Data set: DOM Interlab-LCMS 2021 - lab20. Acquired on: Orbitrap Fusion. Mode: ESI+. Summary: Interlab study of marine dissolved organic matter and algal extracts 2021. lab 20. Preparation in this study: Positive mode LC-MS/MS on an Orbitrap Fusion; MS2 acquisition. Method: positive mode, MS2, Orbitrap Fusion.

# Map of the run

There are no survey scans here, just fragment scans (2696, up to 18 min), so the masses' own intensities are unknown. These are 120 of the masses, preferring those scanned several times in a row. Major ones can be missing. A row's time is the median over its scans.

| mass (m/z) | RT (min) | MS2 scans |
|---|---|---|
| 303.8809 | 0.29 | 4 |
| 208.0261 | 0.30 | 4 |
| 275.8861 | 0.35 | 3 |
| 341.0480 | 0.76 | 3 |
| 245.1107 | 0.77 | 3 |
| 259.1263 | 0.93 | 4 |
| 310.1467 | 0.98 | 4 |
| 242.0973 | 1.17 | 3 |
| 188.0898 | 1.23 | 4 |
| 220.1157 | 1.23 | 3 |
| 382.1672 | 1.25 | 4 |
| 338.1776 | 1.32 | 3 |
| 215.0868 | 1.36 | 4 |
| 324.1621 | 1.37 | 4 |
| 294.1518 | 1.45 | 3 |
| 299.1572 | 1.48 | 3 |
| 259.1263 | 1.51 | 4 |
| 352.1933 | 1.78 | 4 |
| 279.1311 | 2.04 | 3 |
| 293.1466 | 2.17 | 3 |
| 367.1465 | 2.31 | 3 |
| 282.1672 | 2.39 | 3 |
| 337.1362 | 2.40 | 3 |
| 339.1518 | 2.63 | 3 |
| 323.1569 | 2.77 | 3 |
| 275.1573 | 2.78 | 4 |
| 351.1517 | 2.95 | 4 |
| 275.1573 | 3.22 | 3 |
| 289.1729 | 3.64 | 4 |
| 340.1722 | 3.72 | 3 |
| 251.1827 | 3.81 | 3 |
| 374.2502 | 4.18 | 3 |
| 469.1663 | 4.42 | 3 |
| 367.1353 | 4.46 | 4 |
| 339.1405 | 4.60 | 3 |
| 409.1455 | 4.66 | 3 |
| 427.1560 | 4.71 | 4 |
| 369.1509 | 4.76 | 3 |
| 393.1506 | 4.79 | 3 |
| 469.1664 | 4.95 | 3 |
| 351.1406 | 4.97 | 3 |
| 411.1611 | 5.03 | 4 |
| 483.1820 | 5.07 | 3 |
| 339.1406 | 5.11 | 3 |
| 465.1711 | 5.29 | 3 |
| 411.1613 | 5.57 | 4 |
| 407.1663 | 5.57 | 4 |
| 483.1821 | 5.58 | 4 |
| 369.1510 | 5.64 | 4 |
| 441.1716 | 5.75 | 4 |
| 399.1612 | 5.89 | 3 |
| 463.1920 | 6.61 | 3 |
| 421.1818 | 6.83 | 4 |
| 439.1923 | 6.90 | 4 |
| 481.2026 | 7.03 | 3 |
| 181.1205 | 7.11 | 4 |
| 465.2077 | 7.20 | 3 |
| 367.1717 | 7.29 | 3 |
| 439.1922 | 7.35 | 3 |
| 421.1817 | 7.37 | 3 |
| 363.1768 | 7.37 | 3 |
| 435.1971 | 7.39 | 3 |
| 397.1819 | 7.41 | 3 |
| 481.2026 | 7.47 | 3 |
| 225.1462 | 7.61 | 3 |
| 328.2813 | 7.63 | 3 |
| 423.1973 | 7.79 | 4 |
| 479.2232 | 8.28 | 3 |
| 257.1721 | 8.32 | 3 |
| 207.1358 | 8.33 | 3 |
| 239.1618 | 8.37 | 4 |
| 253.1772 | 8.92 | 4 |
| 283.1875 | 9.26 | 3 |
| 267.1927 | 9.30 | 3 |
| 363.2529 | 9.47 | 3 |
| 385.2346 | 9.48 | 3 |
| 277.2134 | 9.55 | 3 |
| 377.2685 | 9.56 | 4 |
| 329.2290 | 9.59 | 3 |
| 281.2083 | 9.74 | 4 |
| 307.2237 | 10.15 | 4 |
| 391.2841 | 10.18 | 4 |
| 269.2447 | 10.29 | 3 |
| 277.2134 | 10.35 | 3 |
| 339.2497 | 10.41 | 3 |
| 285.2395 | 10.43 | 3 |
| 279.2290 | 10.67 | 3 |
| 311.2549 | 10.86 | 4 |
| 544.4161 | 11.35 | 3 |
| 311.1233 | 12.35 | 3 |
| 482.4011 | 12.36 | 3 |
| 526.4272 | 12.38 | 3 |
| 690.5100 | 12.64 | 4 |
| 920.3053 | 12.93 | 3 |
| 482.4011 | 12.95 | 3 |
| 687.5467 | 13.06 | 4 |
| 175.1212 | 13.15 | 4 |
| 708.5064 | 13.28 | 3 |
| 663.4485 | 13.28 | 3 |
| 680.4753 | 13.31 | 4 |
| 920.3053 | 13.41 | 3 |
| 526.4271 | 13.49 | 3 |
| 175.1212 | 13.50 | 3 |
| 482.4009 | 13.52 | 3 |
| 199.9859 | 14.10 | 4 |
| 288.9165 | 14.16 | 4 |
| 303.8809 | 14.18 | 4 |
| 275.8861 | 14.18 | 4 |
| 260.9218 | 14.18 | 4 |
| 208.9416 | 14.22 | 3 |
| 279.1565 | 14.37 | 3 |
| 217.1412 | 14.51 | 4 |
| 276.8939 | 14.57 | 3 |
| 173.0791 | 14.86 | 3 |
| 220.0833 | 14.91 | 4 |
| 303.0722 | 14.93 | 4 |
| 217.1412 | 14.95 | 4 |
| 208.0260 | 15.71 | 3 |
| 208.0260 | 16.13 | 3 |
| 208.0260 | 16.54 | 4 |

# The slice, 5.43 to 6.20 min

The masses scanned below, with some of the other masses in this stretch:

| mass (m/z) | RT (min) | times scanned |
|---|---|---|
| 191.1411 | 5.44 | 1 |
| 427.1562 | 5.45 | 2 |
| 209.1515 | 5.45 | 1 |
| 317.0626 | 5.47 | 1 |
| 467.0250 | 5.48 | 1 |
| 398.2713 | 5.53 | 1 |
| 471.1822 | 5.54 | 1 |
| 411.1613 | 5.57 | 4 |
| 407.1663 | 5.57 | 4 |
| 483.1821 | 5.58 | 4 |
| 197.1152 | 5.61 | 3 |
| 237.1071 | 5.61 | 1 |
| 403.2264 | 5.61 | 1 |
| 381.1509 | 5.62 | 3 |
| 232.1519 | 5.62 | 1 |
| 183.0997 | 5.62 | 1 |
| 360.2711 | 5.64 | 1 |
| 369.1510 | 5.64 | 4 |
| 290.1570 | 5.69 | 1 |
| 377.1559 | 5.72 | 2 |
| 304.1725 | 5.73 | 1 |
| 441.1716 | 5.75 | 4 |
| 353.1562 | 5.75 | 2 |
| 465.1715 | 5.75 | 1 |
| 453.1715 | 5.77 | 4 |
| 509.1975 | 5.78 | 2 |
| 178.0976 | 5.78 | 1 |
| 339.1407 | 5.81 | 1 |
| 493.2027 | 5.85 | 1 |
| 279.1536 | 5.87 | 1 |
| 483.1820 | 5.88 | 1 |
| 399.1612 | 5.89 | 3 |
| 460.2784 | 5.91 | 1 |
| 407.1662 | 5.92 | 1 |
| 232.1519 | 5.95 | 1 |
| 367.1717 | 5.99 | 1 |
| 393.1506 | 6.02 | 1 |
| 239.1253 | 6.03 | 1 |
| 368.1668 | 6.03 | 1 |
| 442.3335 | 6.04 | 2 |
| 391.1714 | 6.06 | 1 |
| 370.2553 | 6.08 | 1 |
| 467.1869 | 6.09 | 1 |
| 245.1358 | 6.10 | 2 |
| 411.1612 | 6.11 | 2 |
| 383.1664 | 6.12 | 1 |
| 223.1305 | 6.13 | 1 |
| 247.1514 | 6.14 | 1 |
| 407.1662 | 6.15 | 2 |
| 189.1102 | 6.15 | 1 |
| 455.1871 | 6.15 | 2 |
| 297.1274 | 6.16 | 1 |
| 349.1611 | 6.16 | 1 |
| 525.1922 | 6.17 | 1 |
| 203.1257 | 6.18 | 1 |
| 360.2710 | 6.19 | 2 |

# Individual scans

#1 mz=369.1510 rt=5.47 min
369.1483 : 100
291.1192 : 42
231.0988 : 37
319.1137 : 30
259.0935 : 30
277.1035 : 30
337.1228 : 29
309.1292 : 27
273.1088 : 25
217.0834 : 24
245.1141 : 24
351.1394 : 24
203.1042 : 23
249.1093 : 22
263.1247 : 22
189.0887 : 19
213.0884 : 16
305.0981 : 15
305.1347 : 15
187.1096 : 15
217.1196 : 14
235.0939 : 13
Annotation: Assigned ions: 319.1137 C17H19O6+, 291.1192 C16H19O5+, 231.0988 C14H15O3+. C18H25O8+; most likely C18H24O8 as [M+H]+. No structure assigned. (p = 0.95)

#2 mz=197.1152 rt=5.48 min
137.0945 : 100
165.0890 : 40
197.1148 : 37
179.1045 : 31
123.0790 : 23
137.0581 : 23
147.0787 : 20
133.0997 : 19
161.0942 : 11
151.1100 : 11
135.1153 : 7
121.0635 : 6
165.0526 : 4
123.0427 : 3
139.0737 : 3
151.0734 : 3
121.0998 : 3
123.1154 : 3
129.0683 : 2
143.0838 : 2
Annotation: Fragment formulas: 165.0890 C10H13O2+, 137.0945 C9H13O+. Composition C11H17O3+; not identified further. (p = 0.99)

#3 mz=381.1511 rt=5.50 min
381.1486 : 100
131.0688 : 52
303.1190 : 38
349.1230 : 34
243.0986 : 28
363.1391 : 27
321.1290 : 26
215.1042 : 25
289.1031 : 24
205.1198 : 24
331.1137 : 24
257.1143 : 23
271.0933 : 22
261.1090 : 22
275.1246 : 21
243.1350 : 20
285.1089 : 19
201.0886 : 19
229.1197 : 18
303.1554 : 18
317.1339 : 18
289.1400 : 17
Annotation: Peaks explained: 349.1230 C18H21O7+, 303.1190 C17H19O5+, 243.0986 C15H15O3+, 131.0688 C6H11O3+. C19H25O8+; most likely C19H24O8 as [M+H]+. No structure assigned. (p = 0.89)

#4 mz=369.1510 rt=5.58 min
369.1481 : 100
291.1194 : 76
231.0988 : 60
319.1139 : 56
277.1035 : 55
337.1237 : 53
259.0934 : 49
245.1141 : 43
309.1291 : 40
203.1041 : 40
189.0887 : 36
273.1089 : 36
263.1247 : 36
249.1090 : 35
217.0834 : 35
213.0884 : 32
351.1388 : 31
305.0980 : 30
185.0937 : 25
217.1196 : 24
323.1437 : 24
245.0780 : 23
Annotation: Fragment formulas: 291.1194 C16H19O5+, 231.0988 C14H15O3+. C18H25O8+; most likely C18H24O8 as [M+H]+. No structure assigned. (p = 0.94)

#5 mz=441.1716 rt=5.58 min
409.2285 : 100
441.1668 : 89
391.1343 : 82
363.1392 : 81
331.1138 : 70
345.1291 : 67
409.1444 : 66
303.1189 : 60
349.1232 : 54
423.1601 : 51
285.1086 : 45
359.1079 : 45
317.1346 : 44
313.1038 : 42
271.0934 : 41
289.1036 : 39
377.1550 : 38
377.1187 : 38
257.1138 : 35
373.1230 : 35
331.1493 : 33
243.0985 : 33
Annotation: Neutral losses: H2O to 423.1601, CH4O to 409.1444, CH2O2 + H2O to 377.1550.

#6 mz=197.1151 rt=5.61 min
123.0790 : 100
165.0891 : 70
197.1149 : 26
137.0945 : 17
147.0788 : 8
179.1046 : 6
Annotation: Assigned ions: 165.0891 C10H13O2+, 123.0790 C8H11O+. Composition C11H17O3+; not identified further. (p = 1.00)

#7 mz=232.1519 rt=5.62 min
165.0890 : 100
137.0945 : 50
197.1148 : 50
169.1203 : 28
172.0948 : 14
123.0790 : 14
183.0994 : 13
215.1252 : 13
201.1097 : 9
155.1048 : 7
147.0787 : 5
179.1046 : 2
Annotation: Fragment formulas: 165.0890 C10H13O2+, 137.0945 C9H13O+. Composition C11H22NO4+; not identified further. (p = 1.00)

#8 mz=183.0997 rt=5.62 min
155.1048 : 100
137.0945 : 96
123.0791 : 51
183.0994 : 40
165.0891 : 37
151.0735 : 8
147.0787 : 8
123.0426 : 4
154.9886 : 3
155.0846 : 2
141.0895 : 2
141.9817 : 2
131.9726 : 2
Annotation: Fragment formulas: 165.0891 C10H13O2+, 155.1048 C9H15O2+, 151.0735 C9H11O2+, 147.0787 C10H11O+, 137.0945 C9H13O+, 123.0791 C8H11O+. Composition C10H15O3+; not identified further. (p = 1.00)

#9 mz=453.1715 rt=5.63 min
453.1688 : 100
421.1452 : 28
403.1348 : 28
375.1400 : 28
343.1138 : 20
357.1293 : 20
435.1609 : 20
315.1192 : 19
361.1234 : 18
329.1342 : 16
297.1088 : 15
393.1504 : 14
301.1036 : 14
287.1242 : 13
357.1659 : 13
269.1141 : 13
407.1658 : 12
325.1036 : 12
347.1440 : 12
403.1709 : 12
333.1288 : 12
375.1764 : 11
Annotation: Fragments: 421.1452 C21H25O9+, 403.1348 C21H23O8+, 375.1400 C20H23O7+, 343.1138 C19H19O6+. C22H29O10+; most likely C22H28O10 as [M+H]+. No structure assigned. (p = 0.85)

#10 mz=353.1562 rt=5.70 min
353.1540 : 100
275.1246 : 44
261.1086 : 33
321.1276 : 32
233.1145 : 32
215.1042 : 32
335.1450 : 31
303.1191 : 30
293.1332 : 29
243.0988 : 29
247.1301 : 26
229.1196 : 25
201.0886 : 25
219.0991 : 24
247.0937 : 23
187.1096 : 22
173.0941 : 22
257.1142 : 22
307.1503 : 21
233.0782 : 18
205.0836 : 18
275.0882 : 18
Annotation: Assigned product ions: 275.1246 C16H19O4+, 261.1086 C15H17O4+, 233.1145 C14H17O3+, 215.1042 C14H15O2+. C18H25O7+; most likely C18H24O7 as [M+H]+. No structure assigned. (p = 0.95)

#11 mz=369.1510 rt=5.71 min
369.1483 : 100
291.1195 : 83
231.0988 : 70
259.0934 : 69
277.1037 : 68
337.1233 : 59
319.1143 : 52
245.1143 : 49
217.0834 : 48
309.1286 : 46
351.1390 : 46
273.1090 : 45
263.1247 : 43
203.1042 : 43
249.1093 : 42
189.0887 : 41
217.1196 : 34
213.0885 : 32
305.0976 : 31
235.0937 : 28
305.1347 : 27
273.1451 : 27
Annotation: Fragments: 291.1195 C16H19O5+, 259.0934 C15H15O4+, 231.0988 C14H15O3+. C18H25O8+; most likely C18H24O8 as [M+H]+. No structure assigned. (p = 0.94)

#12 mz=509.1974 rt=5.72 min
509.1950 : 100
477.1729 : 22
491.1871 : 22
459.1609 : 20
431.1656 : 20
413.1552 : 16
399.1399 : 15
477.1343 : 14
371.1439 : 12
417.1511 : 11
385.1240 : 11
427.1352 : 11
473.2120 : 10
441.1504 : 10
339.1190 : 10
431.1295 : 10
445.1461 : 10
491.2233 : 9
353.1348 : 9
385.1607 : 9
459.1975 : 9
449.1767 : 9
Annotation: Neutral losses: H2O to 491.1871, C2H4O2 to 449.1767. Peaks explained: 459.1609 C24H27O9+, 431.1656 C23H27O8+, 413.1552 C23H25O7+, 399.1399 C22H23O7+. Best ion formula, uncertain: C25H33O11+. (p = 0.75)

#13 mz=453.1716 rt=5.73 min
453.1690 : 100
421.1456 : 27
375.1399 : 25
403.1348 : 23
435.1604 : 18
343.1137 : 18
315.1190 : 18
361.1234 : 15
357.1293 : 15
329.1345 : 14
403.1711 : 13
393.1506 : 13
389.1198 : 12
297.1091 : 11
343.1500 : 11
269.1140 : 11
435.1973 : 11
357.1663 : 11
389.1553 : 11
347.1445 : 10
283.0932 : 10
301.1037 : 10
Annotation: Fragments: 421.1456 C21H25O9+, 403.1348 C21H23O8+, 375.1399 C20H23O7+. C22H29O10+; most likely C22H28O10 as [M+H]+. No structure assigned. (p = 0.85)

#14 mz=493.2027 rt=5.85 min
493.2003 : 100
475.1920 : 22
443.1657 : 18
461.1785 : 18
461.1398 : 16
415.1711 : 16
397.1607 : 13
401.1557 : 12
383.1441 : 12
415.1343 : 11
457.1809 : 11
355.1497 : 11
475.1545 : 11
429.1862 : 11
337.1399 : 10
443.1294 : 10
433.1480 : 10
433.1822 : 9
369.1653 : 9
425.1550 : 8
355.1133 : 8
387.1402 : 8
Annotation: Neutral losses: H2O to 475.1920, 2 H2O to 457.1809, C2H4O2 to 433.1822, CH2O2 + H2O to 429.1862. Fragments: 475.1920 C25H31O9+, 443.1657 C24H27O8+, 415.1711 C23H27O7+. Best ion formula, uncertain: C25H33O10+. (p = 0.78)

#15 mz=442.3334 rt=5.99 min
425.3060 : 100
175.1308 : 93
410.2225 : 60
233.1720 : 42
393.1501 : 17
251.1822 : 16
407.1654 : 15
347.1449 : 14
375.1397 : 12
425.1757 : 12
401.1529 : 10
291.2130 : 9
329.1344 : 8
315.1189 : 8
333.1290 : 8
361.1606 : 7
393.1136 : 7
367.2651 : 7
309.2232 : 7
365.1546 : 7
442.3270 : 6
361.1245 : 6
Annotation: Neutral losses: NH3 to 425.3060. Peaks explained: 425.3060 C21H45O8+, 233.1720 C12H25O4+, 175.1308 C9H19O3+. C21H48NO8+; most likely C21H44O8 as [M+NH4]+. No structure assigned. (p = 0.88)

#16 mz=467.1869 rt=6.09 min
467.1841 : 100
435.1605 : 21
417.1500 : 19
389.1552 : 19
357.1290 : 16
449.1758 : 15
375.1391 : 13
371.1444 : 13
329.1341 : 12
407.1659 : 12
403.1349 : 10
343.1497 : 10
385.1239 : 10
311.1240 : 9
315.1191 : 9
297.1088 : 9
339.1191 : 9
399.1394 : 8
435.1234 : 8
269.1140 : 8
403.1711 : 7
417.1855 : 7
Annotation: Assigned product ions: 435.1605 C22H27O9+, 417.1500 C22H25O8+. Composition C23H31O10+; not identified further. (p = 0.99)

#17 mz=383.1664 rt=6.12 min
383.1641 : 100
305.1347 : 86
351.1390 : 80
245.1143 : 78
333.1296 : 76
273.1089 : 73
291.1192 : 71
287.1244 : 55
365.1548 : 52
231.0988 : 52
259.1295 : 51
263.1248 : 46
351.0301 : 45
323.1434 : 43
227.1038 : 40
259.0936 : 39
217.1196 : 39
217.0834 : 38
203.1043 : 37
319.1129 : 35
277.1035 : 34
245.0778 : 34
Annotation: Fragment formulas: 351.1390 C18H23O7+, 305.1347 C17H21O5+. C19H27O8+; most likely C19H26O8 as [M+H]+. No structure assigned. (p = 0.96)

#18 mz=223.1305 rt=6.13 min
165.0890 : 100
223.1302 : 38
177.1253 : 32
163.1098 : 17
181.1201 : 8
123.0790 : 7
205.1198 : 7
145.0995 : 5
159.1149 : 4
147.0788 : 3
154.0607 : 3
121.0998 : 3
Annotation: Assigned product ions: 177.1253 C12H17O+, 165.0890 C10H13O2+. Composition C13H19O3+; not identified further. (p = 1.00)

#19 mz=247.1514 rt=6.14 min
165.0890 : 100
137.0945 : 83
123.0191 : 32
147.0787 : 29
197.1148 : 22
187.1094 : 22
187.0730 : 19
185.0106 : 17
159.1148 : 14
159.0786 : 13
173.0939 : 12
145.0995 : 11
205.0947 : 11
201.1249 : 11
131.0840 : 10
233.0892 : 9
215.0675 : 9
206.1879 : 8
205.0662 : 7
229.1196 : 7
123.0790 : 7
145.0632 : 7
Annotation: C12H23O5+; most likely C12H22O5 as [M+H]+. No structure assigned. (p = 0.84)

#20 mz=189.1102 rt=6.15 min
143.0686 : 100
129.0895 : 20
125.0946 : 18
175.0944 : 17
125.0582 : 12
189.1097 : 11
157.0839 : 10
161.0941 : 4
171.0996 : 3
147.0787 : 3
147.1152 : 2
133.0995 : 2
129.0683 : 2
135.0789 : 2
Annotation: Fragment formulas: 143.0686 C7H11O3+, 129.0895 C7H13O2+, 125.0946 C8H13O+. C9H17O4+; most likely C9H16O4 as [M+H]+. No structure assigned. (p = 0.98)

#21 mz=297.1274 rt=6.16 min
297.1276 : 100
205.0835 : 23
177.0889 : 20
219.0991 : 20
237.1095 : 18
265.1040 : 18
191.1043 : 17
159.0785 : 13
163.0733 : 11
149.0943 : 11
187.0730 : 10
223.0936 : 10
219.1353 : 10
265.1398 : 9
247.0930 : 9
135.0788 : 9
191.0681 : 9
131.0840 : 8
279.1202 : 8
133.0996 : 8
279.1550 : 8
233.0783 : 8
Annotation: By mass alone: 135.0788 C9H11O+, 133.0996 C10H13+, 131.0840 C10H11+. Formula candidates: C13H22NaO6+ 0.13.

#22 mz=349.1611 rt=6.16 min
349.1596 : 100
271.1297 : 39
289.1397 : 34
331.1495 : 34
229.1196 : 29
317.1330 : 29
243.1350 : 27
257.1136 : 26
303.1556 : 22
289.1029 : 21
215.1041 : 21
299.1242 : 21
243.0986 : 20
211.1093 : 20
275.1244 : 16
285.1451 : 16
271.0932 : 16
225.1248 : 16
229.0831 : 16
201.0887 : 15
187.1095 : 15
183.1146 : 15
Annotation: Fragments: 289.1397 C17H21O4+, 271.1297 C17H19O3+. Composition C19H25O6+; not identified further. (p = 1.00)

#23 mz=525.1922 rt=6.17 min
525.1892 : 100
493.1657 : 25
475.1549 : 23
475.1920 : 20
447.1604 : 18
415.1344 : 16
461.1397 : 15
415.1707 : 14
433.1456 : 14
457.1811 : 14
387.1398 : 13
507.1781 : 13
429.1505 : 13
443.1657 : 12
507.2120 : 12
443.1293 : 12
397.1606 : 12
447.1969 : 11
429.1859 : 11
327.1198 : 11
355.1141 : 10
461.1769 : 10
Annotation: Assigned product ions: 493.1657 C24H29O11+, 475.1549 C24H27O10+, 447.1604 C23H27O9+, 415.1344 C22H23O8+. C25H33O12+ fits the precursor's mass; [M+H]+ of C25H32O12. Structure not assigned.

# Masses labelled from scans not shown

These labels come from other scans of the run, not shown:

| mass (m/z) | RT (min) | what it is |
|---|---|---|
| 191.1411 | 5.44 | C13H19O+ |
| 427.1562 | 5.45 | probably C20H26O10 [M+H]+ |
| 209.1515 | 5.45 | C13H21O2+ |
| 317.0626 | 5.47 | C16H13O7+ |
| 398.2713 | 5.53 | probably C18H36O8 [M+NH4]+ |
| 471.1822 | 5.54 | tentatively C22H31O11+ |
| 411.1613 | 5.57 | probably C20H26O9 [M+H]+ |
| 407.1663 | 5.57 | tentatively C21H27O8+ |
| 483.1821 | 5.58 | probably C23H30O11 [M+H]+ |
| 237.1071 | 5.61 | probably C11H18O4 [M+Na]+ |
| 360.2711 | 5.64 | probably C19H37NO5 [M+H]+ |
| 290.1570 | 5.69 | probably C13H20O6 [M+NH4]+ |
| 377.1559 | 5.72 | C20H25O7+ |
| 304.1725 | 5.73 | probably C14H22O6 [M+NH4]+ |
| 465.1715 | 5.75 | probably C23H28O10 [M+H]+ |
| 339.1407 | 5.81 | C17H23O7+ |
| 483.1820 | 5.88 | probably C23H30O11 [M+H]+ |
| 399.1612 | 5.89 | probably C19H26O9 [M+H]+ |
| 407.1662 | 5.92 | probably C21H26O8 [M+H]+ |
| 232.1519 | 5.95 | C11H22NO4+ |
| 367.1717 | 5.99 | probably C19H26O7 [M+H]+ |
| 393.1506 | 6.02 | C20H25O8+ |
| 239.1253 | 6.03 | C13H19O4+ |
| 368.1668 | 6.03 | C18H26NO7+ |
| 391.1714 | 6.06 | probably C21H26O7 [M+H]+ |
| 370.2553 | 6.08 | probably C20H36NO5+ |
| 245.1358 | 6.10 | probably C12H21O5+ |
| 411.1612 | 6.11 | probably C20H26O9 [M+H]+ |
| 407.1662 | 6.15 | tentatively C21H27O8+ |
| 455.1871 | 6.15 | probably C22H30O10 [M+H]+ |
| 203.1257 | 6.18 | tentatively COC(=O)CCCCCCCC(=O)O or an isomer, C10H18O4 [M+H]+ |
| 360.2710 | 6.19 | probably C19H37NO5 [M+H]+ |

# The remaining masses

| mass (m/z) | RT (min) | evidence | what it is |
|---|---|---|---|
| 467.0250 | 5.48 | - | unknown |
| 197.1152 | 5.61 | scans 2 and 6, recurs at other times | C11H17O3+ (perhaps background, or a peak's tail) |
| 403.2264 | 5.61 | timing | probably [M+Na]+ of the molecule that gives 398.2713 (C18H36O8) |
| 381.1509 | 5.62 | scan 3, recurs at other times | probably C19H24O8 [M+H]+ (perhaps background, or a peak's tail) |
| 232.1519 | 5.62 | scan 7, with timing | probably [M+NH4]+ of the molecule that gives 237.1071 (C11H18O4) |
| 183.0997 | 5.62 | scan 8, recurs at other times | C10H15O3+ (perhaps background, or a peak's tail) |
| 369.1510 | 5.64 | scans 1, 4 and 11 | probably C18H24O8 [M+H]+ |
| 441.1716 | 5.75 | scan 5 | unknown |
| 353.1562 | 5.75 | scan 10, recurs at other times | probably C18H24O7 [M+H]+ (perhaps background, or a peak's tail) |
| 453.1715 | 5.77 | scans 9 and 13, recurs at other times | probably C22H28O10 [M+H]+ (perhaps background, or a peak's tail) |
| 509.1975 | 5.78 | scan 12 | tentatively C25H33O11+ |
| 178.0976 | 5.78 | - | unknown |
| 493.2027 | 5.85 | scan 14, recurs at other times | tentatively C25H33O10+ (perhaps background, or a peak's tail) |
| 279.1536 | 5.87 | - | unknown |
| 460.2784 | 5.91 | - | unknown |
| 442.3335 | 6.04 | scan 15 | probably C21H44O8 [M+NH4]+ |
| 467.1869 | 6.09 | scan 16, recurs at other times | C23H31O10+ (perhaps background, or a peak's tail) |
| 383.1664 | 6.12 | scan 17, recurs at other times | probably C19H26O8 [M+H]+ (perhaps background, or a peak's tail) |
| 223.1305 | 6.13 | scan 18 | C13H19O3+ |
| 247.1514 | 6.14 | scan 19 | probably C12H22O5 [M+H]+ |
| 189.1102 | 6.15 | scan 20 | probably C9H16O4 [M+H]+ |
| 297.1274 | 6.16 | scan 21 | unknown |
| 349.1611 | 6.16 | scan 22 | C19H25O6+ |
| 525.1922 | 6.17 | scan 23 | probably C25H32O12 [M+H]+ |

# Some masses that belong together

- At 5.53 min, 2 masses probably come from one molecule, C18H36O8: 398.2713 [M+NH4]+ and 403.2264 [M+Na]+.
- At 5.61 min, 2 masses probably come from one molecule, C11H18O4: 237.1071 [M+Na]+ and 232.1519 [M+NH4]+.